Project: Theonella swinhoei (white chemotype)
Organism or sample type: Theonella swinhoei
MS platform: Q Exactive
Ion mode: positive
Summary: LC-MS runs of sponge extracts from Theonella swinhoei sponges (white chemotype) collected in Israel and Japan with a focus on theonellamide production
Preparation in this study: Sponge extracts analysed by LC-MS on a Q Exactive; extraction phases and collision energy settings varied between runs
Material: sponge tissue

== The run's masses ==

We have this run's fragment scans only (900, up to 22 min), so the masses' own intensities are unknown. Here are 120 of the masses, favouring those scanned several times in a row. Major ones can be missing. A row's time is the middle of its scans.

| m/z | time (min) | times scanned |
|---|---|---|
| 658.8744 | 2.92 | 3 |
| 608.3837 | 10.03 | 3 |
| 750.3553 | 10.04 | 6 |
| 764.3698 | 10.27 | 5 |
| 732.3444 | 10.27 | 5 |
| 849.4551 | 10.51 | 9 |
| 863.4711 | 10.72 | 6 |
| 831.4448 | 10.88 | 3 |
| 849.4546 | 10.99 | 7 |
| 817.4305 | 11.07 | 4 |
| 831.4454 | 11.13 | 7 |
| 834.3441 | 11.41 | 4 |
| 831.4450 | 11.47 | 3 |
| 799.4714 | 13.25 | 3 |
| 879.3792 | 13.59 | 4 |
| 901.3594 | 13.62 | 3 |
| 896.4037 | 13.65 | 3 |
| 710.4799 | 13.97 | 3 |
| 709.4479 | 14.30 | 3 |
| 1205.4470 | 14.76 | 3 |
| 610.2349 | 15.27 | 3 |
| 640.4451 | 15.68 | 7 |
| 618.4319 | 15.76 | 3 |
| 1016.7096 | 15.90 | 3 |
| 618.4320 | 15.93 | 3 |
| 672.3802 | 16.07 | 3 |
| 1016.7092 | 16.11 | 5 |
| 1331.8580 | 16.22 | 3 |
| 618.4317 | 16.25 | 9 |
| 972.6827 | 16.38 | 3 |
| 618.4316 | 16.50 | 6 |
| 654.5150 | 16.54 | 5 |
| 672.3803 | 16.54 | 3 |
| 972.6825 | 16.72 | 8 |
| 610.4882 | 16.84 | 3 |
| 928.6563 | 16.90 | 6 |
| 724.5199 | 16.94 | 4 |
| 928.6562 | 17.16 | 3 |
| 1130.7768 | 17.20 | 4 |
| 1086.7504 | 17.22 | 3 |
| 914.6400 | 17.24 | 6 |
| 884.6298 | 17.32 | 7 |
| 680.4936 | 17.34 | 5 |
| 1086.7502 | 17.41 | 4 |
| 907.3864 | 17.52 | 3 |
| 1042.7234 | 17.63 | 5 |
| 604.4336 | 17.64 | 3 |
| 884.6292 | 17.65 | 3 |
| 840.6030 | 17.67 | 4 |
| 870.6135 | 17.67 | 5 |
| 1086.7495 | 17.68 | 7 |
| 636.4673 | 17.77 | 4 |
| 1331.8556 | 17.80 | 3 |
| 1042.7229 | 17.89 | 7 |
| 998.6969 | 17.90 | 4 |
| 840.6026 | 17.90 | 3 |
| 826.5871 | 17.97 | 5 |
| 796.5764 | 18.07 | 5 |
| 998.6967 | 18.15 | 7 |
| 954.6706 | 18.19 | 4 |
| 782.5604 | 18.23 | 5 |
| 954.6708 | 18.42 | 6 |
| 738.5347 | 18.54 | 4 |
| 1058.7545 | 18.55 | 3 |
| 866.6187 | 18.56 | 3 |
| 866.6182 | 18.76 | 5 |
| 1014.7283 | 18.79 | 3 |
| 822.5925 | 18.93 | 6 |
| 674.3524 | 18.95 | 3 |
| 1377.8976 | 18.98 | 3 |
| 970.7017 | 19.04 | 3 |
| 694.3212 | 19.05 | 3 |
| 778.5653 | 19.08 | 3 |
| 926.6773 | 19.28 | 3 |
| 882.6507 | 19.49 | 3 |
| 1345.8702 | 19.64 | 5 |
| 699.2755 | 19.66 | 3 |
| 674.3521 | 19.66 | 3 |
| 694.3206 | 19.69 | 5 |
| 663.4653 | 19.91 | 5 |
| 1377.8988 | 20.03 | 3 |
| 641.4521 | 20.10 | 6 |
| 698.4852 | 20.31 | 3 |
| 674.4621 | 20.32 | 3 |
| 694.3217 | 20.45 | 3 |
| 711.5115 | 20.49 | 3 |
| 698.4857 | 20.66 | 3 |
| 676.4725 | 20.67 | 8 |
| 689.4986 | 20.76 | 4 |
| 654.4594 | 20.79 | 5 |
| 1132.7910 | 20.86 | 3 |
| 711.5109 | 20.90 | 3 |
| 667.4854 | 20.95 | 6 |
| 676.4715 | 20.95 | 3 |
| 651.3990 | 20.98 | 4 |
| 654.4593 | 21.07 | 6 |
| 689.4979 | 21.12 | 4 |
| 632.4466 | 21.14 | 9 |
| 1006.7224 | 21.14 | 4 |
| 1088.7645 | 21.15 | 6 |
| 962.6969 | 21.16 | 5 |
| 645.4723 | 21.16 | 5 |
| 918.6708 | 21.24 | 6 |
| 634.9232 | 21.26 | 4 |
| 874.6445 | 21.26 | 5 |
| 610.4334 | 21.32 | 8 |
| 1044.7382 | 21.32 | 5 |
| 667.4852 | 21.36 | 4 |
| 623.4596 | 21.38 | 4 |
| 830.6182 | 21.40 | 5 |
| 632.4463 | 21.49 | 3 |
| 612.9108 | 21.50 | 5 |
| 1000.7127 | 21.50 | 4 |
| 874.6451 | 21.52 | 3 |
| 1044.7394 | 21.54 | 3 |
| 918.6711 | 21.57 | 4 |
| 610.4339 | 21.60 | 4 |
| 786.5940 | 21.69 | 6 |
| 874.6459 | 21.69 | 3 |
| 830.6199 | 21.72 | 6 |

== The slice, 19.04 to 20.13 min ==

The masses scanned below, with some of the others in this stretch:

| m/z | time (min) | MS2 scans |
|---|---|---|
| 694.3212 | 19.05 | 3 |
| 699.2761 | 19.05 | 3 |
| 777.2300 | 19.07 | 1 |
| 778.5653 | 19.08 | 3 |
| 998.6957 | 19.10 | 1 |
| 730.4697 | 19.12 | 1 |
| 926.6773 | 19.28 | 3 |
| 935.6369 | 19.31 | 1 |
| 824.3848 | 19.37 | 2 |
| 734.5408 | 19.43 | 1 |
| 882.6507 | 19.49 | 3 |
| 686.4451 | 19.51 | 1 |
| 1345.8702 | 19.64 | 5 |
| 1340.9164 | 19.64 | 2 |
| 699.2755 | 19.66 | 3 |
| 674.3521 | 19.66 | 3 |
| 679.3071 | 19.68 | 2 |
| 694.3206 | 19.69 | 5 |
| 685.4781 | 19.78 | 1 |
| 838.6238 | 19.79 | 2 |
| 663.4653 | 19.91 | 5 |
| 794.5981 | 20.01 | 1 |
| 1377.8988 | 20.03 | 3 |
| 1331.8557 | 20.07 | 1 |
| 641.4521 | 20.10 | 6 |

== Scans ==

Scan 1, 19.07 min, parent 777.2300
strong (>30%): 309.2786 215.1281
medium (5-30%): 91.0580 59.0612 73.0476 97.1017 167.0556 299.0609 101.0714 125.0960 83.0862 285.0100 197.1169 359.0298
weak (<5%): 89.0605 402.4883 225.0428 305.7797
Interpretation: Small ions: 101.0714 C4H9N2O+, 97.1017 C7H13+, 83.0862 C6H11+, 59.0612 C2H7N2+.

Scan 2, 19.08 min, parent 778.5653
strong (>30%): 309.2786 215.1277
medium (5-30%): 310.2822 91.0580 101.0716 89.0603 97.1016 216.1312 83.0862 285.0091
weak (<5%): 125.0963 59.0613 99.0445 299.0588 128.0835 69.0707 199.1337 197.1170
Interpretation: Small ions: 101.0716 C4H9N2O+, 97.1016 C7H13+, 89.0603 C4H9O2+, 83.0862 C6H11+.

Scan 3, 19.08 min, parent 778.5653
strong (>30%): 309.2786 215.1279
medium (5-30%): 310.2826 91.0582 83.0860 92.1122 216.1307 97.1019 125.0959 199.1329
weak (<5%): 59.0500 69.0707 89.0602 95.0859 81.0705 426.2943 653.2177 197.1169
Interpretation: Small ions: 97.1019 C7H13+, 83.0860 C6H11+.

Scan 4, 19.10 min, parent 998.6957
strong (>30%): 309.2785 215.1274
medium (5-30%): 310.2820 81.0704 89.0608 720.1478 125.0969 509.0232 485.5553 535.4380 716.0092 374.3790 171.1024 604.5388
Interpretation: Ion C51H100NO17+, likely [M+NH4]+ of C51H96O17; structure open.

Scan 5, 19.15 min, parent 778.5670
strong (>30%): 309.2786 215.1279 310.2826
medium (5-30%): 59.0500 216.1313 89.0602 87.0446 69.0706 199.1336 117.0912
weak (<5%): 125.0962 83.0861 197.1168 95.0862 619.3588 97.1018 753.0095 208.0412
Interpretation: Small ions: 117.0912 C6H13O2+, 89.0602 C4H9O2+, 87.0446 C4H7O2+, 69.0706 C5H9+, 59.0500 C3H7O+.

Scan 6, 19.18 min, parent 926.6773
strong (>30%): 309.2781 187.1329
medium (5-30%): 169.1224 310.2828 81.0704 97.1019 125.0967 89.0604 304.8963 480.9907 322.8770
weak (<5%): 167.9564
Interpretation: Small ions: 125.0967 C8H13O+, 97.1019 C7H13+, 89.0604 C4H9O2+, 81.0704 C6H9+.

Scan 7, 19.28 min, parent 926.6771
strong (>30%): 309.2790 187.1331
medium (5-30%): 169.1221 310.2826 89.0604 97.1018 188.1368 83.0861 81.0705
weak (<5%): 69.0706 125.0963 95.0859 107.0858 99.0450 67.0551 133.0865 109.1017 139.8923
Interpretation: Small ions: 97.1018 C7H13+, 89.0604 C4H9O2+, 83.0861 C6H11+, 81.0705 C6H9+.

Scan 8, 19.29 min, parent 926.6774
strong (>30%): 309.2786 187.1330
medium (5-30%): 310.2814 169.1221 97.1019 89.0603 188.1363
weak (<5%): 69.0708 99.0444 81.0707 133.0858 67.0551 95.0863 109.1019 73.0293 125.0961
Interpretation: Small ions: 97.1019 C7H13+, 89.0603 C4H9O2+.

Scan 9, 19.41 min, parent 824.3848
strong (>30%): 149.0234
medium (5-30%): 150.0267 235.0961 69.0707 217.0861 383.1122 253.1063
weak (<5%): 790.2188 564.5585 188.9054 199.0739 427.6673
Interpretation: Ion formula probably C44H58NO14+. This scan alone may not settle the call. Confidence 0.73.
Peaks: 69.0707 = C5H9+; 149.0234 = C8H5O3+; 217.0861 = C13H13O3+

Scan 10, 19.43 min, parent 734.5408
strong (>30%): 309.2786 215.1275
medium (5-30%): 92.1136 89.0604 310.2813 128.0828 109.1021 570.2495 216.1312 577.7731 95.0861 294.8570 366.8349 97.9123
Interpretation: Small ions: 109.1021 C8H13+, 95.0861 C7H11+, 89.0604 C4H9O2+.

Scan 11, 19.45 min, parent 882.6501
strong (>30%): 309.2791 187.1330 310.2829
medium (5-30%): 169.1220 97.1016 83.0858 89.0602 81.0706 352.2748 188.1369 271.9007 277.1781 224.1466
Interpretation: Small ions: 97.1016 C7H13+, 89.0602 C4H9O2+, 83.0858 C6H11+, 81.0706 C6H9+.

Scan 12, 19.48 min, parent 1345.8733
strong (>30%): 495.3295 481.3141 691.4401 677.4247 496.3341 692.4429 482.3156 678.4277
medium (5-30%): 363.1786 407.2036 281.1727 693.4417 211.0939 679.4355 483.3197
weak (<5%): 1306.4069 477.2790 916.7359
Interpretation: Ion C73H126NaO20+, likely [M+Na]+ of C73H126O20; structure open. Confidence 0.89.
Possible structures for C73H126O20 [M+Na]+ (probability): COC1CC(C)OC(CCC(C)C(O)C(C)C2OC(=O)C(C)=CCC(O)CC3C=CCC(CC(OC)C(C)C(O)CC(O)C(C)C(C(C)C(O)C(C)CCC4CC(OC)CC(C)O4)OC(=O)C(C)=CCC(O)CC4C=CCC(CC(OC)CC(O)CC(O)C2C)O4)O3)C1, p=10%; bistheonellide C, COC1CC(C)OC(CCC(C)C(O)C(C)C2OC(=O)C(C)=CCC(O)CC3C=CCC(CC(OC)C(C)C(O)CC(O)C(C)C(C(C)C(O)C(C)CCC4CC(OC)CC(C)O4)OC(=O)C(C)=CCC(O)CC4C=CCC(CC(O)C(C)C(O)CC(O)C2C)O4)O3)C1, p=6%; COC1CC(C)OC(CCC(C)C(O)C(C)C2CC(O)CC(O)C(C)C(OC)CC3CC=CC(CC(O)CC=C(C)C(=O)OC(C(C)C(O)C(C)CCC4CC(OC)CC(C)O4)C(C)C(O)CC(O)C(C)C(OC)CC4CC=CC(CC(O)CC=C(C)C(=O)O2)O4)O3)C1 (in silico), p=6%; COC1CCOC(CCC(C)C(O)C(C)C2OC(=O)C(C)=CCC(O)CC3C=CCC(CC(OC)C(C)C(O)CC(O)C(C)C(C(C)C(O)C(C)CCC4CC(OC)CC(C)O4)OC(=O)C(C)=CCC(O)CC4C=CCC(CC(OC)C(C)C(O)CC(O)C2C)O4)O3)C1, p=5%; COC1CC(C)OC(CCC(C)C(O)C(C)C2OC(=O)C(C)=CCC(O)CC3C=CCC(CC(OC)C(C)C(O)CC(O)C(C)C(C(C)C(O)C(C)CCC4CC(O)CC(C)O4)OC(=O)C(C)=CCC(O)CC4C=CCC(CC(OC)C(C)C(O)CC(O)C2C)O4)O3)C1 (in silico), p=4%; none of these, p=69%
Peaks: 211.0939 = C9H16NaO4+; 281.1727 = C14H26NaO4+; 363.1786 = C18H28NaO6+; 407.2036 = C29H27O2+

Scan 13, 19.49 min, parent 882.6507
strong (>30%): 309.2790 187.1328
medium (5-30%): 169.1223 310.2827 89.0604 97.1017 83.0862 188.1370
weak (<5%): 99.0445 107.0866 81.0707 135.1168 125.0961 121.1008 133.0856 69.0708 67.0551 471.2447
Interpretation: Small ions: 97.1017 C7H13+, 89.0604 C4H9O2+, 83.0862 C6H11+.

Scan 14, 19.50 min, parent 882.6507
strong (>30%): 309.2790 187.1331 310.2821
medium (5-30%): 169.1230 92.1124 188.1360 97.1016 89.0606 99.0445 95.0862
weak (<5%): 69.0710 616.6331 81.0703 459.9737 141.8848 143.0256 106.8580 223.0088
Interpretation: Small ions: 169.1230 C10H17O2+, 99.0445 C5H7O2+, 97.1016 C7H13+, 95.0862 C7H11+, 89.0606 C4H9O2+.

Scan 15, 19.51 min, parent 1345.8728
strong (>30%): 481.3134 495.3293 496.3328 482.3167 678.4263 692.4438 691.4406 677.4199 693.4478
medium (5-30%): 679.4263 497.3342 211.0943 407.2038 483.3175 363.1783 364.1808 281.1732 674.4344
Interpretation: Ion C73H126NaO20+, likely [M+Na]+ of C73H126O20; structure open. Confidence 0.87.
Possible structures for C73H126O20 [M+Na]+ (probability): COC1CC(C)OC(CCC(C)C(O)C(C)C2OC(=O)C(C)=CCC(O)CC3C=CCC(CC(OC)C(C)C(O)CC(O)C(C)C(C(C)C(O)C(C)CCC4CC(OC)CC(C)O4)OC(=O)C(C)=CCC(O)CC4C=CCC(CC(OC)CC(O)CC(O)C2C)O4)O3)C1, p=10%; bistheonellide C, COC1CC(C)OC(CCC(C)C(O)C(C)C2OC(=O)C(C)=CCC(O)CC3C=CCC(CC(OC)C(C)C(O)CC(O)C(C)C(C(C)C(O)C(C)CCC4CC(OC)CC(C)O4)OC(=O)C(C)=CCC(O)CC4C=CCC(CC(O)C(C)C(O)CC(O)C2C)O4)O3)C1, p=6%; COC1CC(C)OC(CCC(C)C(O)C(C)C2CC(O)CC(O)C(C)C(OC)CC3CC=CC(CC(O)CC=C(C)C(=O)OC(C(C)C(O)C(C)CCC4CC(OC)CC(C)O4)C(C)C(O)CC(O)C(C)C(OC)CC4CC=CC(CC(O)CC=C(C)C(=O)O2)O4)O3)C1 (in silico), p=6%; COC1CCOC(CCC(C)C(O)C(C)C2OC(=O)C(C)=CCC(O)CC3C=CCC(CC(OC)C(C)C(O)CC(O)C(C)C(C(C)C(O)C(C)CCC4CC(OC)CC(C)O4)OC(=O)C(C)=CCC(O)CC4C=CCC(CC(OC)C(C)C(O)CC(O)C2C)O4)O3)C1, p=5%; COC1CC(C)OC(CCC(C)C(O)C(C)C2OC(=O)C(C)=CCC(O)CC3C=CCC(CC(OC)C(C)C(O)CC(O)C(C)C(C(C)C(O)C(C)CCC4CC(O)CC(C)O4)OC(=O)C(C)=CCC(O)CC4C=CCC(CC(OC)C(C)C(O)CC(O)C2C)O4)O3)C1 (in silico), p=4%; none of these, p=69%
Peaks: 211.0943 = C9H16NaO4+; 281.1732 = C14H26NaO4+; 363.1783 = C18H28NaO6+; 407.2038 = C29H27O2+; 482.3167 = C32H43NaO2+•; 496.3328 = C33H45NaO2+•

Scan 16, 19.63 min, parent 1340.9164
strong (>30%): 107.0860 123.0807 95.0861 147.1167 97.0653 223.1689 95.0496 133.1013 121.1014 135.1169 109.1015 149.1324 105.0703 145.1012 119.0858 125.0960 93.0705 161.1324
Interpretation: Comes out with scan 12, and together they fit one molecule, C73H126O20, as [M+Na]+ there and [M+NH4]+ here. So this ion is probably C73H130NO20+.
Peaks: 93.0705 = C7H9+; 95.0496 = C6H7O+; 95.0861 = C7H11+; 97.0653 = C6H9O+; 105.0703 = C8H9+; 107.0860 = C8H11+; 109.1015 = C8H13+; 119.0858 = C9H11+; 121.1014 = C9H13+; 123.0807 = C8H11O+; 125.0960 = C8H13O+; 133.1013 = C10H13+; 135.1169 = C10H15+; 145.1012 = C11H13+; 147.1167 = C11H15+; 149.1324 = C11H17+; 161.1324 = C12H17+

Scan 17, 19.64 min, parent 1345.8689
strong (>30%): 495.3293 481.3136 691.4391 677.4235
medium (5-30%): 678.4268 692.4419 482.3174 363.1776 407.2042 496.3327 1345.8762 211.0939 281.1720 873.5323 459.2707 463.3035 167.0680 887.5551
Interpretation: Ion C73H126NaO20+, likely [M+Na]+ of C73H126O20; structure open.

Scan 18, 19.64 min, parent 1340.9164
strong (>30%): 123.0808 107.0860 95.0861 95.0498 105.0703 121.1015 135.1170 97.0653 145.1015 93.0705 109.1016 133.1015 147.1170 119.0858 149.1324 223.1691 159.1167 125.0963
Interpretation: Elutes with scan 12, and the two masses fit one molecule, C73H126O20, as [M+Na]+ there and [M+NH4]+ here. That would make the ion C73H130NO20+.
Peaks: 93.0705 = C7H9+; 95.0498 = C6H7O+; 95.0861 = C7H11+; 97.0653 = C6H9O+; 105.0703 = C8H9+; 107.0860 = C8H11+; 109.1016 = C8H13+; 119.0858 = C9H11+; 121.1015 = C9H13+; 123.0808 = C8H11O+; 125.0963 = C8H13O+; 133.1015 = C10H13+; 135.1170 = C10H15+; 145.1015 = C11H13+; 147.1170 = C11H15+; 149.1324 = C11H17+; 159.1167 = C12H15+

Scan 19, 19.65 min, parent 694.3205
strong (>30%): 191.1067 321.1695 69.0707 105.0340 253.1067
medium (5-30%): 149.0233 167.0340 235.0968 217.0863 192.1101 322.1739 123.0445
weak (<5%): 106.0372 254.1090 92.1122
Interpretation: Ion C38H48NO11+, likely [M+NH4]+ of C38H44O11; structure open. This scan alone may not settle the call. Confidence 0.78.
Peaks: 69.0707 = C5H9+; 105.0340 = C7H5O+; 123.0445 = C7H7O2+; 149.0233 = C8H5O3+; 167.0340 = C8H7O4+; 191.1067 = C12H15O2+; 217.0863 = C13H13O3+; 235.0968 = C13H15O4+; 321.1695 = C18H25O5+

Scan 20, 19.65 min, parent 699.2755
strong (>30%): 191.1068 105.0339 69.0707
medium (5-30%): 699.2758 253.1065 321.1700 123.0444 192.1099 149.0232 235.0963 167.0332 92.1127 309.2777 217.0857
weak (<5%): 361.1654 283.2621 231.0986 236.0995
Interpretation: Comes out with scan 19, and together they fit one molecule, C38H44O11, as [M+NH4]+ there and [M+Na]+ here. That would make the ion C38H44NaO11+.
Peaks: 69.0707 = C5H9+; 105.0339 = C7H5O+; 123.0444 = C7H7O2+; 149.0232 = C8H5O3+; 191.1068 = C12H15O2+; 253.1065 = C11H18NaO5+; 321.1700 = C18H25O5+; 361.1654 = C20H25O6+; 699.2758 = C38H44NaO11+ (precursor)

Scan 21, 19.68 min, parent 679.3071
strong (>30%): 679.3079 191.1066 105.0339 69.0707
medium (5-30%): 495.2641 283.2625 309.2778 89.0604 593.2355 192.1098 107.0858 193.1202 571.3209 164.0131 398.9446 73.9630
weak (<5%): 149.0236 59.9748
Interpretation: Small ions: 107.0858 C8H11+, 89.0604 C4H9O2+, 69.0707 C5H9+.

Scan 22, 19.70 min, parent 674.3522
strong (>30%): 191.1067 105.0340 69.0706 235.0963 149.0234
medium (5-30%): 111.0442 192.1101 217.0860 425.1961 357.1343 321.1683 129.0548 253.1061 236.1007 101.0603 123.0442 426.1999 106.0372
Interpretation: Small ions: 101.0603 C5H9O2+, 69.0706 C5H9+.

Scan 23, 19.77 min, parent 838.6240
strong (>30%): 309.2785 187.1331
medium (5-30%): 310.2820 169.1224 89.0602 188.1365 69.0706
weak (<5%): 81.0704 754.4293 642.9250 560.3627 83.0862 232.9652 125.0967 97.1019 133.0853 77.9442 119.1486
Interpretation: Small ions: 89.0602 C4H9O2+, 69.0706 C5H9+.

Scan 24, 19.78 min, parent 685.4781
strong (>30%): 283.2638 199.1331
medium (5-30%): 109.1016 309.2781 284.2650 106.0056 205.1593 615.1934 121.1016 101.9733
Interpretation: Ranked ion formulas (unconfirmed): C36H71NaO8P+, score 0.66. The first would be C36H71O8P as [M+Na]+. Under C36H71NaO8P+: fragments: 309.2781 C18H38NaO2+, 283.2638 C18H35O2+, 205.1593 C14H21O+, 199.1331 C11H19O3+, 121.1016 C9H13+, 109.1016 C8H13+.

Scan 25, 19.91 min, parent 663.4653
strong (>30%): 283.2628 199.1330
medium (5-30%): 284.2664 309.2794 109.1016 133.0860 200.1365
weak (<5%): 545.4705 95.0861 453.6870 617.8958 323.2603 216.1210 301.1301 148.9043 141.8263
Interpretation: Ion formula C33H68NaO11+; adduct and structure open. Another ion of the same compound would help confirm this.

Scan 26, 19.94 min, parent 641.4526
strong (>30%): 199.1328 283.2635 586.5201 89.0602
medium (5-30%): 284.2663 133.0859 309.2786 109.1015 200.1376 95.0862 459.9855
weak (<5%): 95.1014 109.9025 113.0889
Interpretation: Small ions: 109.1015 C8H13+, 95.0862 C7H11+, 89.0602 C4H9O2+.

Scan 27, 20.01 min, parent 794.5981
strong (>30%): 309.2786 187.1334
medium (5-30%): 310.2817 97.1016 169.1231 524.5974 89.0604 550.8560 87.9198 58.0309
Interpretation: Small ions: 169.1231 C10H17O2+, 97.1016 C7H13+, 89.0604 C4H9O2+.

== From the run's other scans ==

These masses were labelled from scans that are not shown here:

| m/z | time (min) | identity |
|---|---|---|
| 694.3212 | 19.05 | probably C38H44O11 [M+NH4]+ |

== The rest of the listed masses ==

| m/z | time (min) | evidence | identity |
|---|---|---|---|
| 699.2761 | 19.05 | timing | probably [M+Na]+ of the molecule that gives 694.3212 (C38H44O11) |
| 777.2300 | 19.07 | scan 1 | unlabelled |
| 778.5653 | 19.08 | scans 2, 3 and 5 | unlabelled |
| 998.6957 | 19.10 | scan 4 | probably C51H96O17 [M+NH4]+ |
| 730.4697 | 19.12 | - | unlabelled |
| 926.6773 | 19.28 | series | probably a PEG-type polymer or detergent, in a series with steps of C2H4O |
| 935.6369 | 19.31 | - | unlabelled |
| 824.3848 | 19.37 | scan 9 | tentatively C44H58NO14+ |
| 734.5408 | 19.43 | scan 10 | unlabelled |
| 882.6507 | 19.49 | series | probably a PEG-type polymer or detergent, in a series with steps of C2H4O |
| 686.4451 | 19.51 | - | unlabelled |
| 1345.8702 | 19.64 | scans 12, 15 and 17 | probably C73H126O20 [M+Na]+ |
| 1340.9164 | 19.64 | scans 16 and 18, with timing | probably [M+NH4]+ of the molecule that gives 1345.8702 (C73H126O20) |
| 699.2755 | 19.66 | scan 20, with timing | probably [M+Na]+ of the molecule that gives 694.3206 (C38H44O11) |
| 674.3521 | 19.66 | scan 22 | unlabelled |
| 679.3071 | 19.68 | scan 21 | unlabelled |
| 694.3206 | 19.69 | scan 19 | probably C38H44O11 [M+NH4]+ |
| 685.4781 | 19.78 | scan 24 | unlabelled |
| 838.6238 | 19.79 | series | probably a PEG-type polymer or detergent, in a series with steps of C2H4O |
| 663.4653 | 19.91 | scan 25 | probably C33H68NaO11+ |
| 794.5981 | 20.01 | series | probably a PEG-type polymer or detergent, in a series with steps of C2H4O |
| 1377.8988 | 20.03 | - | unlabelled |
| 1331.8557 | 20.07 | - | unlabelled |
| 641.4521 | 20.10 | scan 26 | unlabelled |

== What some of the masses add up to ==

- At 19.05 min, 2 masses probably come from one molecule, C38H44O11: 694.3212 [M+NH4]+ and 699.2761 [M+Na]+.
- At 19.64 min, 2 masses probably come from one molecule, C73H126O20: 1345.8702 [M+Na]+ and 1340.9164 [M+NH4]+.
- At 19.69 min, 2 masses probably come from one molecule, C38H44O11: 694.3206 [M+NH4]+ and 699.2755 [M+Na]+.